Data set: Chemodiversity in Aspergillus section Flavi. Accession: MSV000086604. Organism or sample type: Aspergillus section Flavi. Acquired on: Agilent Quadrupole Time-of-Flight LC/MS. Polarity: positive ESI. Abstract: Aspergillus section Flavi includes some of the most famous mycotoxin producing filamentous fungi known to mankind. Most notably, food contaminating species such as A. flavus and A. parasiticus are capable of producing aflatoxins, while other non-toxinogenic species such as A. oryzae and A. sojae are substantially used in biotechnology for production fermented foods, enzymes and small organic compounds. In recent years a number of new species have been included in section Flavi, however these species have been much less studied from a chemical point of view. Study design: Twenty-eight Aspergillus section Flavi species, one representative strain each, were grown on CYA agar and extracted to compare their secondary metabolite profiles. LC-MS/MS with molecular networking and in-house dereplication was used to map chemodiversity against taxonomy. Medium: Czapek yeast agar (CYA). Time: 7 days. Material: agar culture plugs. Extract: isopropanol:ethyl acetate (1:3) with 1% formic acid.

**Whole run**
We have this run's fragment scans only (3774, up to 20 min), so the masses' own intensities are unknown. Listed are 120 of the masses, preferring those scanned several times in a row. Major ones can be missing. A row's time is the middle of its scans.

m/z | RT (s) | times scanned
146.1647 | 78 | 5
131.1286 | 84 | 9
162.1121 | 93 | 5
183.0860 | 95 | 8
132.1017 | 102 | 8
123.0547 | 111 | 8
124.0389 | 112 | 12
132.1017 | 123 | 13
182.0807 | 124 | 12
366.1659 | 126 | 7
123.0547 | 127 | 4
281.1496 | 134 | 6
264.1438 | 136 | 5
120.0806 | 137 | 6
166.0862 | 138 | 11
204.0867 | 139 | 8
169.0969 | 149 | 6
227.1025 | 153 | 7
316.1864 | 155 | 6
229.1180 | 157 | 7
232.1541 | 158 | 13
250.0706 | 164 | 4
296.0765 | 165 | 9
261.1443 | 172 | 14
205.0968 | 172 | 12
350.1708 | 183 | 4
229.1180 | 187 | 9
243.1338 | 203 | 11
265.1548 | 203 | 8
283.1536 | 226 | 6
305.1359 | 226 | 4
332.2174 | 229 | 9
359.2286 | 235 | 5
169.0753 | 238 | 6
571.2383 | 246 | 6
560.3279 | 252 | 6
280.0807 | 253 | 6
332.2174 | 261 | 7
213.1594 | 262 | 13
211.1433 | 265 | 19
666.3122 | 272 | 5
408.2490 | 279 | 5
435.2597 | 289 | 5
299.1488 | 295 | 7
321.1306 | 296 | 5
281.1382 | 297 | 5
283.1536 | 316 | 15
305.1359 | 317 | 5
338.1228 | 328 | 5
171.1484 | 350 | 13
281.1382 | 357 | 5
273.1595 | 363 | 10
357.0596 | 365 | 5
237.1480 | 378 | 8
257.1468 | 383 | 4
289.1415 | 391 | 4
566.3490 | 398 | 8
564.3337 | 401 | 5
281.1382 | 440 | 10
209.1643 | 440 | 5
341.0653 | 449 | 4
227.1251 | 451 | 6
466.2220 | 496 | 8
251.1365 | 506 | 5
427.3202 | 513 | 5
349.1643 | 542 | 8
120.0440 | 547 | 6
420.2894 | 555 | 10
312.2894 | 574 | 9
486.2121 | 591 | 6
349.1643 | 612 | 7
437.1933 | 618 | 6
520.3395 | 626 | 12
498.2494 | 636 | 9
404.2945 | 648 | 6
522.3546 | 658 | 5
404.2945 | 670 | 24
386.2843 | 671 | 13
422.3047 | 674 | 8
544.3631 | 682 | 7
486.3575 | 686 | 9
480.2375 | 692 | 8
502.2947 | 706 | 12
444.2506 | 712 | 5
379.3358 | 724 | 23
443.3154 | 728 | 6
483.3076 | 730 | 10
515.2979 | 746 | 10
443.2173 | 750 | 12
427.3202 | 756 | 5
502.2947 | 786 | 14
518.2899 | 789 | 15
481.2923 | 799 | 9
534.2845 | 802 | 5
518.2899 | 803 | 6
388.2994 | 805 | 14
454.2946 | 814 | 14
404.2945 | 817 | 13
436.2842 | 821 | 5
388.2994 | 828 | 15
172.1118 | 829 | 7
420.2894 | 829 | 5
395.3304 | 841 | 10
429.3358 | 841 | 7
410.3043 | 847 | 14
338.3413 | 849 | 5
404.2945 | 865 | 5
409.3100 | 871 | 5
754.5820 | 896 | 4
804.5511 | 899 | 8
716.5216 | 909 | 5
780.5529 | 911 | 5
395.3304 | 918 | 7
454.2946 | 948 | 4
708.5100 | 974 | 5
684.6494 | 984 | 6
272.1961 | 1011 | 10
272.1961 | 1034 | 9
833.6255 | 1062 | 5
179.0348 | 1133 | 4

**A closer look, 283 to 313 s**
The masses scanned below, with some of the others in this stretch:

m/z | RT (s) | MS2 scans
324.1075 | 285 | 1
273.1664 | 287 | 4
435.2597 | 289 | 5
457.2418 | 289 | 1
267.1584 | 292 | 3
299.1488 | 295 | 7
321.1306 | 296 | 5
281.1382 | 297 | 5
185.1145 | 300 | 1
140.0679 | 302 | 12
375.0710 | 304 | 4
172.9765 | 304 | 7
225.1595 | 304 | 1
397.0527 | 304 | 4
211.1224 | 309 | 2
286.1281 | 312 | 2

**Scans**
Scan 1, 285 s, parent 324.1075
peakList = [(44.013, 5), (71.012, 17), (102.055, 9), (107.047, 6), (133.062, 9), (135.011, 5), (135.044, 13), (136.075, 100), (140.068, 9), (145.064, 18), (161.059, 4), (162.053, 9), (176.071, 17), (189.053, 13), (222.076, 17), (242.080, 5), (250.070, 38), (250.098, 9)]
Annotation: C15H18NO7+; most likely C15H17NO7 as [M+H]+. No structure assigned. Estimated probability 0.79. Class: Carboxylic acids and derivatives.
Annotated peaks:
  44.013 CH2NO+
  71.012 C3H3O2+
  102.055 C4H8NO2+
  135.044 C8H7O2+
  136.075 C8H10NO+
  145.064 C10H9O+
  161.059 C10H9O2+
  176.071 C10H10NO2+
  222.076 C11H12NO4+
  242.080 C14H12NO3+
  250.070 C12H12NO5+ (loss of C3H6O2)
Candidates for C15H17NO7 [M+H]+, with the chance of each:
  CCOC(=O)C1OC1C(=O)NC(Cc1ccc(O)cc1)C(=O)O, p=10%
  not listed, p=90%

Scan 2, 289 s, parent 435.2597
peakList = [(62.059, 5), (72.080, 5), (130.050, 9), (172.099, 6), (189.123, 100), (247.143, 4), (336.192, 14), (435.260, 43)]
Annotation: C22H35N4O5+; most likely C22H34N4O5 as [M+H]+. No structure assigned. Estimated probability 0.98. Class: Carboxylic acids and derivatives.
Annotated peaks:
  72.080 C4H10N+
  130.050 C5H8NO3+
  189.123 C8H17N2O3+
  247.143 C14H19N2O2+
  336.192 C17H26N3O4+ (loss of C5H9NO)
  435.260 precursor
Candidates for C22H34N4O5 [M+H]+, with the chance of each:
  CC(C)OC(=O)C(CCC(N)=O)NC(=O)C(Cc1ccccc1)NC(=O)C(N)C(C)C (in silico), p=11%
  not listed, p=89%

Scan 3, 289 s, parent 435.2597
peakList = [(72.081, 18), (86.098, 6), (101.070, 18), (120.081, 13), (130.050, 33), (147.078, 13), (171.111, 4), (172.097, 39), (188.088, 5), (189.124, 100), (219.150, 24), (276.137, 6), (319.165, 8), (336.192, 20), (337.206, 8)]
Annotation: C22H35N4O5+; most likely C22H34N4O5 as [M+H]+. No structure assigned. Estimated probability 0.97. Class: Carboxylic acids and derivatives.
Annotated peaks:
  72.081 C4H10N+
  101.070 C4H9N2O+
  120.081 C8H10N+
  130.050 C5H8NO3+
  172.097 C8H14NO3+
  189.124 C8H17N2O3+
  219.150 C13H19N2O+
  276.137 C19H18NO+
  319.165 C17H23N2O4+
Candidates for C22H34N4O5 [M+H]+, with the chance of each:
  CC(C)OC(=O)C(CCC(N)=O)NC(=O)C(Cc1ccccc1)NC(=O)C(N)C(C)C (in silico), p=11%
  not listed, p=89%

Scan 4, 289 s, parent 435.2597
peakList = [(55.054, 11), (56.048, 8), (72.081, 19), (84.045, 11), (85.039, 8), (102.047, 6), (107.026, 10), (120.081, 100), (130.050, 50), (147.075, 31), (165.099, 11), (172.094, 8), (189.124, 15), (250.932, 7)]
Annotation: C22H35N4O5+; most likely C22H34N4O5 as [M+H]+. No structure assigned. Estimated probability 0.93. Class: Carboxylic acids and derivatives.
Annotated peaks:
  55.054 C4H7+
  56.048 C3H6N+
  72.081 C4H10N+
  84.045 C4H6NO+
  85.039 C3H5N2O+
  120.081 C8H10N+
  130.050 C5H8NO3+

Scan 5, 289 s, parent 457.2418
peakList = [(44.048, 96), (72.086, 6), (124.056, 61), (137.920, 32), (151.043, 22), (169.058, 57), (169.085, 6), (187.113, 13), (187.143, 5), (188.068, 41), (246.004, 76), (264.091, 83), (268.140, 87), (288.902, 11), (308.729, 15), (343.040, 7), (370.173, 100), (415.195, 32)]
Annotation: Comes out with scan 2, and the two masses fit one molecule, C22H34N4O5, as [M+H]+ there and [M+Na]+ here. That would make the ion C22H34N4NaO5+.
Annotated peaks:
  169.058 C5H10N2NaO3+
  169.085 C9H13O3+
  188.068 C9H11NNaO2+
  415.195 C19H28N4NaO5+ (loss of C3H6)

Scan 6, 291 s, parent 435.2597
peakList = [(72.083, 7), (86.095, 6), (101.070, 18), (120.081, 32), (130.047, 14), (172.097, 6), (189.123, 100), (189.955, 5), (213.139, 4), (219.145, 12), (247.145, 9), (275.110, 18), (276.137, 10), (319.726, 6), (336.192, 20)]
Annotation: C22H35N4O5+; most likely C22H34N4O5 as [M+H]+. No structure assigned. Estimated probability 0.96. Class: Carboxylic acids and derivatives.
Annotated peaks:
  101.070 C4H9N2O+
  120.081 C8H10N+
  172.097 C8H14NO3+
  189.123 C8H17N2O3+
  213.139 C14H17N2+
  219.145 C8H19N4O3+
  276.137 C19H18NO+
  336.192 C17H26N3O4+ (loss of C5H9NO)
Candidates for C22H34N4O5 [M+H]+, with the chance of each:
  CC(C)OC(=O)C(CCC(N)=O)NC(=O)C(Cc1ccccc1)NC(=O)C(N)C(C)C (in silico), p=11%
  not listed, p=89%

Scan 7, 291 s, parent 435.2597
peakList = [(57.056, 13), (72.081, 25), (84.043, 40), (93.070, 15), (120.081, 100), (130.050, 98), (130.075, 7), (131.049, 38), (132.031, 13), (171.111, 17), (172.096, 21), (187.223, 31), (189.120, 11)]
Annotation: C22H35N4O5+; most likely C22H34N4O5 as [M+H]+. No structure assigned. Estimated probability 0.92. Class: Carboxylic acids and derivatives.
Annotated peaks:
  72.081 C4H10N+
  93.070 C7H9+
  120.081 C8H10N+
  130.050 C5H8NO3+
  131.049 C9H7O+
  132.031 C7H4N2O+•
  172.096 C8H14NO3+

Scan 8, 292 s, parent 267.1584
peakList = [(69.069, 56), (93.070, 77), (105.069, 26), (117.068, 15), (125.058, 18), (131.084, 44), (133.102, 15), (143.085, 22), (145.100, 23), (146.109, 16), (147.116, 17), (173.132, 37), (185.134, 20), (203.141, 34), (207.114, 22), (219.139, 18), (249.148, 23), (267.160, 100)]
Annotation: Composition C15H23O4+; not identified further. Estimated probability 1.00.
Annotated peaks:
  69.069 C5H9+
  93.070 C7H9+
  105.069 C8H9+
  143.085 C11H11+
  145.100 C11H13+
  146.109 C11H14+•
  147.116 C11H15+
  173.132 C13H17+ (loss of C2H6O4)
  249.148 C15H21O3+ (loss of H2O)
  267.160 precursor

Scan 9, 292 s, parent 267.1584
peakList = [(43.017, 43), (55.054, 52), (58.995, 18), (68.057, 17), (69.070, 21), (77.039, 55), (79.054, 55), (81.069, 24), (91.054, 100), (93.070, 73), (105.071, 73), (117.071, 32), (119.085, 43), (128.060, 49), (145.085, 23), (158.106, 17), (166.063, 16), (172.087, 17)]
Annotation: Composition C15H23O4+; not identified further. Estimated probability 1.00.
Annotated peaks:
  55.054 C4H7+
  69.070 C5H9+
  77.039 C6H5+
  79.054 C6H7+
  81.069 C6H9+
  91.054 C7H7+
  93.070 C7H9+
  105.071 C8H9+
  119.085 C9H11+
  145.085 C7H13O3+
  166.063 C9H10O3+•
  172.087 C12H12O+•

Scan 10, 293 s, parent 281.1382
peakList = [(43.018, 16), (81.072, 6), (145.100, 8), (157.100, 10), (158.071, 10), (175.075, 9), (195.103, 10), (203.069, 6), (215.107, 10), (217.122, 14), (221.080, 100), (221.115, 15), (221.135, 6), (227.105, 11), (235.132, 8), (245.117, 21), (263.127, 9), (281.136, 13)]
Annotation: Composition C15H21O5+; not identified further. Estimated probability 0.99.
Annotated peaks:
  43.018 C2H3O+
  157.100 C12H13+
  175.075 C11H11O2+
  203.069 C12H11O3+
  215.107 C14H15O2+
  217.122 C14H17O2+ (loss of CH2O2 + H2O)
  221.080 C12H13O4+ (loss of C3H8O)
  235.132 C14H19O3+ (loss of CH2O2)
  245.117 C15H17O3+ (loss of 2 H2O)
  263.127 C15H19O4+ (loss of H2O)
  281.136 precursor
Candidates for C15H20O5 [M+H]+, with the chance of each:
  Koningic acid, CC(C)C1CCC2(CO2)C2C(=O)OCC(C(=O)O)=CC12, p=20%
  CC(C)C1CCC2=C(C(=O)OC2)C1C=C(CO)C(=O)O, p=7%
  not listed, p=73%

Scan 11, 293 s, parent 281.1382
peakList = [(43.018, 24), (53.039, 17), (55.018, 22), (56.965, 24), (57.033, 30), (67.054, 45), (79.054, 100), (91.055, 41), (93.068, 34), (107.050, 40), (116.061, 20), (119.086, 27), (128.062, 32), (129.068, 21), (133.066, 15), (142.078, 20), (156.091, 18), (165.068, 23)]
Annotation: C15H21O5+; most likely C15H20O5 as [M+H]+. No structure assigned. Estimated probability 0.72.
Annotated peaks:
  43.018 C2H3O+
  53.039 C4H5+
  55.018 C3H3O+
  57.033 C3H5O+
  67.054 C5H7+
  79.054 C6H7+
  91.055 C7H7+
  107.050 C7H7O+
  116.061 C9H8+•
  119.086 C9H11+
  128.062 C10H8+•
  142.078 C11H10+•
Candidates for C15H20O5 [M+H]+, with the chance of each:
  Artemisitene, C=C1C(=O)OC2OC3(C)CCC4C(C)CCC1C24OO3, p=19%
  not listed, p=81%

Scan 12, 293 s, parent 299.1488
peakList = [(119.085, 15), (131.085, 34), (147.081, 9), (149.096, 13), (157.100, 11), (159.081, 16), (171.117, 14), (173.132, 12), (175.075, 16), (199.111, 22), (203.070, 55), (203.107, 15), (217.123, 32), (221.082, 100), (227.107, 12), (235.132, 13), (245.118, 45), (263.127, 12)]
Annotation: [M+H]+, C15H22O6, CC(C)C1CCC2(O)COC(=O)C2C1C=C(CO)C(=O)O, Hydroheptilidic-acid [level 2]. Class: Lipids and lipid-like molecules / Prenol lipids.
Annotated peaks:
  119.085 C9H11+
  131.085 C10H11+
  147.081 C10H11O+
  149.096 C10H13O+
  157.100 C12H13+
  159.081 C11H11O+
  171.117 C13H15+
  173.132 C13H17+
  199.111 C14H15O+
  203.070 C12H11O3+
  221.082 C12H13O4+
  227.107 C15H15O2+
  235.132 C14H19O3+ (loss of CH2O2 + H2O)
  245.118 C15H17O3+ (loss of 3 H2O)
  263.127 C15H19O4+ (loss of 2 H2O)

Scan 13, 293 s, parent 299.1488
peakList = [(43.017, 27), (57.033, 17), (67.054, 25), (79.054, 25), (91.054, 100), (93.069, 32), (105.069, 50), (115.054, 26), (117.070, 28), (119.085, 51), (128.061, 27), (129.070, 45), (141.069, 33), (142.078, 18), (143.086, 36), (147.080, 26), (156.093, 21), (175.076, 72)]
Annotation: C15H23O6+; most likely C15H22O6 as [M+H]+. No structure assigned. Estimated probability 0.97. Class: Prenol lipids.
Annotated peaks:
  43.017 C2H3O+
  57.033 C3H5O+
  67.054 C5H7+
  79.054 C6H7+
  91.054 C7H7+
  93.069 C7H9+
  105.069 C8H9+
  115.054 C9H7+
  117.070 C9H9+
  119.085 C9H11+
  128.061 C10H8+•
  129.070 C10H9+
  141.069 C11H9+
  142.078 C11H10+•
  143.086 C11H11+
  147.080 C10H11O+
  156.093 C12H12+•

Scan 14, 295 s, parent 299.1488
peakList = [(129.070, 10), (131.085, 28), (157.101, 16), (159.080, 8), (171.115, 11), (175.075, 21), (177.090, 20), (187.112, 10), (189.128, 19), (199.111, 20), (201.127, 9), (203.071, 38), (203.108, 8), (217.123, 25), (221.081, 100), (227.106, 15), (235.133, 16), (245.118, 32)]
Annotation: [M+H]+, C15H22O6, CC(C)C1CCC2(O)COC(=O)C2C1C=C(CO)C(=O)O, Hydroheptilidic-acid [level 2]. Compound class: Lipids and lipid-like molecules > Prenol lipids.
Annotated peaks:
  129.070 C10H9+
  131.085 C10H11+
  157.101 C12H13+
  159.080 C11H11O+
  177.090 C11H13O2+
  187.112 C13H15O+
  199.111 C14H15O+
  201.127 C14H17O+
  217.123 C14H17O2+
  221.081 C12H13O4+
  227.106 C15H15O2+
  235.133 C14H19O3+ (loss of CH2O2 + H2O)
  245.118 C15H17O3+ (loss of 3 H2O)

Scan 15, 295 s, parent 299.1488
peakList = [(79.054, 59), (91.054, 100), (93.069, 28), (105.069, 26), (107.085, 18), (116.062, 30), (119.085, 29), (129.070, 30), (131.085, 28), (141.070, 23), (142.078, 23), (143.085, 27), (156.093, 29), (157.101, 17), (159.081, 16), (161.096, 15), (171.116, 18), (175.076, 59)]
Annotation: C15H23O6+; most likely C15H22O6 as [M+H]+. No structure assigned. Estimated probability 0.96. Class: Prenol lipids.
Annotated peaks:
  79.054 C6H7+
  91.054 C7H7+
  93.069 C7H9+
  105.069 C8H9+
  107.085 C8H11+
  116.062 C9H8+•
  119.085 C9H11+
  129.070 C10H9+
  131.085 C10H11+
  141.070 C11H9+
  142.078 C11H10+•
  143.085 C11H11+
  156.093 C12H12+•
  157.101 C12H13+
  159.081 C11H11O+
  161.096 C11H13O+
  171.116 C13H15+

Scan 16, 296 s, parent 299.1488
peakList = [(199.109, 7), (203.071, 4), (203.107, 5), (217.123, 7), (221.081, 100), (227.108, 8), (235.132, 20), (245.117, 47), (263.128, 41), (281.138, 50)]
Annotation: C15H23O6+; most likely C15H22O6 as [M+H]+. No structure assigned. Estimated probability 0.95. Class: Prenol lipids.
Annotated peaks:
  203.071 C12H11O3+
  203.107 C13H15O2+
  221.081 C12H13O4+
  235.132 C14H19O3+ (loss of CH2O2 + H2O)
  245.117 C15H17O3+ (loss of 3 H2O)
  263.128 C15H19O4+ (loss of 2 H2O)
  281.138 C15H21O5+ (loss of H2O)

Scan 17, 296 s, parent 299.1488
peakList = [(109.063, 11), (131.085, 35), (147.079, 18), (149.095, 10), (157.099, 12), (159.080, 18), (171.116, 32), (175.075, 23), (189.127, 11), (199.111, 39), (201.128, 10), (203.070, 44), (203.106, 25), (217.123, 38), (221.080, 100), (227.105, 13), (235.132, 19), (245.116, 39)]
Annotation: [M+H]+ of C15H22O6. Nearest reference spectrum Hydroheptilidic-acid, CC(C)C1CCC2(O)COC(=O)C2C1C=C(CO)C(=O)O; the fit is partial, so an isomer is as likely. Class: Lipids and lipid-like molecules / Prenol lipids.
Annotated peaks:
  131.085 C10H11+
  147.079 C10H11O+
  149.095 C10H13O+
  159.080 C11H11O+
  171.116 C13H15+
  189.127 C13H17O+
  199.111 C14H15O+
  201.128 C14H17O+
  203.070 C12H11O3+
  217.123 C14H17O2+
  221.080 C12H13O4+
  227.105 C15H15O2+
  235.132 C14H19O3+ (loss of CH2O2 + H2O)
  245.116 C15H17O3+ (loss of 3 H2O)

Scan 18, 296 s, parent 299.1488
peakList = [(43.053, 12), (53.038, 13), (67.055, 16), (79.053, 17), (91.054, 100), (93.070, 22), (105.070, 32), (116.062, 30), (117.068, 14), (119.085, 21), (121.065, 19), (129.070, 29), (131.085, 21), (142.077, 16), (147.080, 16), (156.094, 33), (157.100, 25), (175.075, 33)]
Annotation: C15H23O6+; most likely C15H22O6 as [M+H]+. No structure assigned. Estimated probability 0.95. Class: Prenol lipids.
Annotated peaks:
  53.038 C4H5+
  67.055 C5H7+
  79.053 C6H7+
  91.054 C7H7+
  93.070 C7H9+
  105.070 C8H9+
  116.062 C9H8+•
  119.085 C9H11+
  121.065 C8H9O+
  129.070 C10H9+
  131.085 C10H11+
  142.077 C11H10+•
  147.080 C10H11O+
  156.094 C12H12+•

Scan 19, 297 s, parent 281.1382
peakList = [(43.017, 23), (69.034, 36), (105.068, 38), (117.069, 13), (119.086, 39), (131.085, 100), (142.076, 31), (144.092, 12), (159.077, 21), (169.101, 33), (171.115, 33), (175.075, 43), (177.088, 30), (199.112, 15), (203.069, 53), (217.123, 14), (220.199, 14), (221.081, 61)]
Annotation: Composition C15H21O5+; not identified further. Estimated probability 1.00. Class: Prenol lipids.
Annotated peaks:
  43.017 C2H3O+
  69.034 C4H5O+
  117.069 C9H9+
  119.086 C9H11+
  131.085 C10H11+
  144.092 C11H12+•
  169.101 C13H13+
  175.075 C11H11O2+
  199.112 C14H15O+
  203.069 C12H11O3+
  217.123 C14H17O2+ (loss of CH2O2 + H2O)
  221.081 C12H13O4+ (loss of C3H8O)

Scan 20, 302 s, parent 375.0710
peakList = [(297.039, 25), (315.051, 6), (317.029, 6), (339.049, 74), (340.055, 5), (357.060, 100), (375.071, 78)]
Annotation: C18H15O9+; most likely C18H14O9 as [M+H]+. No structure assigned. Estimated probability 0.99.
Annotated peaks:
  297.039 C16H9O6+ (loss of C2H6O3)
  317.029 C15H9O8+ (loss of C3H6O)
  339.049 C18H11O7+ (loss of 2 H2O)
  357.060 C18H13O8+ (loss of H2O)
  375.071 precursor

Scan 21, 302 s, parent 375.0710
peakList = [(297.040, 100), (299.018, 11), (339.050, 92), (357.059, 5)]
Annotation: Composition C18H15O9+; not identified further. Estimated probability 0.99.
Annotated peaks:
  297.040 C16H9O6+ (loss of C2H6O3)
  339.050 C18H11O7+ (loss of 2 H2O)
  357.059 C18H13O8+ (loss of H2O)

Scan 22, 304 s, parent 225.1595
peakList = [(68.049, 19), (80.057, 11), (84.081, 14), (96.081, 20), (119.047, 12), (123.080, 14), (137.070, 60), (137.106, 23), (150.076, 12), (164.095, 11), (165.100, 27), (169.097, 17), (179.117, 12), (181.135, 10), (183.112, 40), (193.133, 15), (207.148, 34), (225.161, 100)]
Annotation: Tentatively Aspergillic acid, CCC(C)c1cnc(CC(C)C)c(=O)n1O (C12H20N2O2, [M+H]+). Estimated probability 0.67.
Annotated peaks:
  68.049 C4H6N+
  84.081 C5H10N+
  96.081 C6H10N+
  123.080 C8H11O+
  137.070 C7H9N2O+ (loss of C5H12O)
  137.106 C8H13N2+ (loss of C4H8O2)
  164.095 C9H12N2O+•
  169.097 C8H13N2O2+ (loss of C4H8)
  179.117 C10H15N2O+ (loss of C2H6O)
  183.112 C9H15N2O2+ (loss of C3H6)
  193.133 C11H17N2O+ (loss of CH4O)
  207.148 C12H19N2O+ (loss of H2O)
  225.161 precursor
Candidates for C12H20N2O2 [M+H]+, with the chance of each:
  Aspergillic acid, CCC(C)c1cnc(CC(C)C)c(=O)n1O, p=67%
  Neoaspergillic acid, CC(C)Cc1ncc(CC(C)C)[n+]([O-])c1O, p=10%
  not listed, p=23%

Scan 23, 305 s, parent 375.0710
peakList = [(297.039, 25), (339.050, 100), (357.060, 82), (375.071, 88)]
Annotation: C18H15O9+; most likely C18H14O9 as [M+H]+. No structure assigned. Estimated probability 0.99.
Annotated peaks:
  297.039 C16H9O6+ (loss of C2H6O3)
  339.050 C18H11O7+ (loss of 2 H2O)
  357.060 C18H13O8+ (loss of H2O)
  375.071 precursor

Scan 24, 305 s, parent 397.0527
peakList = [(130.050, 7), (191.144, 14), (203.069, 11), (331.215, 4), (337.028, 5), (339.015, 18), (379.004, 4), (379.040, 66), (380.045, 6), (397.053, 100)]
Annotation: Appears at about the same time as scan 20, and the two masses fit one molecule, C18H14O9, as [M+H]+ there and [M+Na]+ here. That would make the ion C18H14NaO9+.
Annotated peaks:
  203.069 C12H11O3+
  379.040 C18H12NaO8+ (loss of H2O)
  397.053 precursor

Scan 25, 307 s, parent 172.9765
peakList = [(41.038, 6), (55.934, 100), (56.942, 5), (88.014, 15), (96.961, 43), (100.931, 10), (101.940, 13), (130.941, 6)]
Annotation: Reads as inorganic or metal-containing ion. Estimated probability 0.80.

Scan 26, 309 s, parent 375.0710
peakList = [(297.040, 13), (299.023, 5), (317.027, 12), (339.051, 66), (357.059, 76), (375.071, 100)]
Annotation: C18H15O9+; most likely C18H14O9 as [M+H]+. No structure assigned. A better scan would help confirm this. Estimated probability 0.92.
Annotated peaks:
  297.040 C16H9O6+ (loss of C2H6O3)
  357.059 C18H13O8+ (loss of H2O)

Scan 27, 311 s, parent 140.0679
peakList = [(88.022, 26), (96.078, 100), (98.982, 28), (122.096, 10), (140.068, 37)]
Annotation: Tentative composition C5H11NNaO2+. A better scan would help confirm this. Estimated probability 0.88.
Annotated peaks:
  96.078 C4H11NNa+ (loss of CO2)
  140.068 precursor

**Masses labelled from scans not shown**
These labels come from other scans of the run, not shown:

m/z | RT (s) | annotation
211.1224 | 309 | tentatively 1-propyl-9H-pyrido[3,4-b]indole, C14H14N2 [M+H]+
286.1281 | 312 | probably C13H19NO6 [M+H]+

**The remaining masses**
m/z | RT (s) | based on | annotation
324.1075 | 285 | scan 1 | probably C15H17NO7 [M+H]+
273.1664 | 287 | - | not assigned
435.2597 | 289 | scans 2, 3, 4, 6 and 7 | probably C22H34N4O5 [M+H]+
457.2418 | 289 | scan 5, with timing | probably [M+Na]+ of the molecule that gives 435.2597 (C22H34N4O5)
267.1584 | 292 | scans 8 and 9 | C15H23O4+
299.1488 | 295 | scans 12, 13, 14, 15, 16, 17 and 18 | putatively Hydroheptilidic-acid, C15H22O6 [M+H]+
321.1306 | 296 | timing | probably [M+Na]+ of the molecule that gives 299.1488 (putatively Hydroheptilidic-acid)
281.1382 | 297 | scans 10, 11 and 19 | probably C15H20O5 [M+H]+
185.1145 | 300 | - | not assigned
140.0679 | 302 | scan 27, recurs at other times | tentatively C5H11NNaO2+ (perhaps background, or a peak's tail)
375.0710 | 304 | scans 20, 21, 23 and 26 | probably C18H14O9 [M+H]+
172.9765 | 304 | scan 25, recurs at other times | probably an inorganic or metal-containing ion (perhaps background, or a peak's tail)
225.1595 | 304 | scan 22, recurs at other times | tentatively Aspergillic acid, C12H20N2O2 [M+H]+ (perhaps background, or a peak's tail)
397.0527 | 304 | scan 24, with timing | probably [M+Na]+ of the molecule that gives 375.0710 (C18H14O9)

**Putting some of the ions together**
- At 289 s, 2 masses probably come from one molecule, C22H34N4O5: 435.2597 [M+H]+ and 457.2418 [M+Na]+.
- At 295 s, 2 masses probably come from one molecule, putatively Hydroheptilidic-acid (C15H22O6): 299.1488 [M+H]+ and 321.1306 [M+Na]+.
- At 304 s, 2 masses probably come from one molecule, C18H14O9: 375.0710 [M+H]+ and 397.0527 [M+Na]+.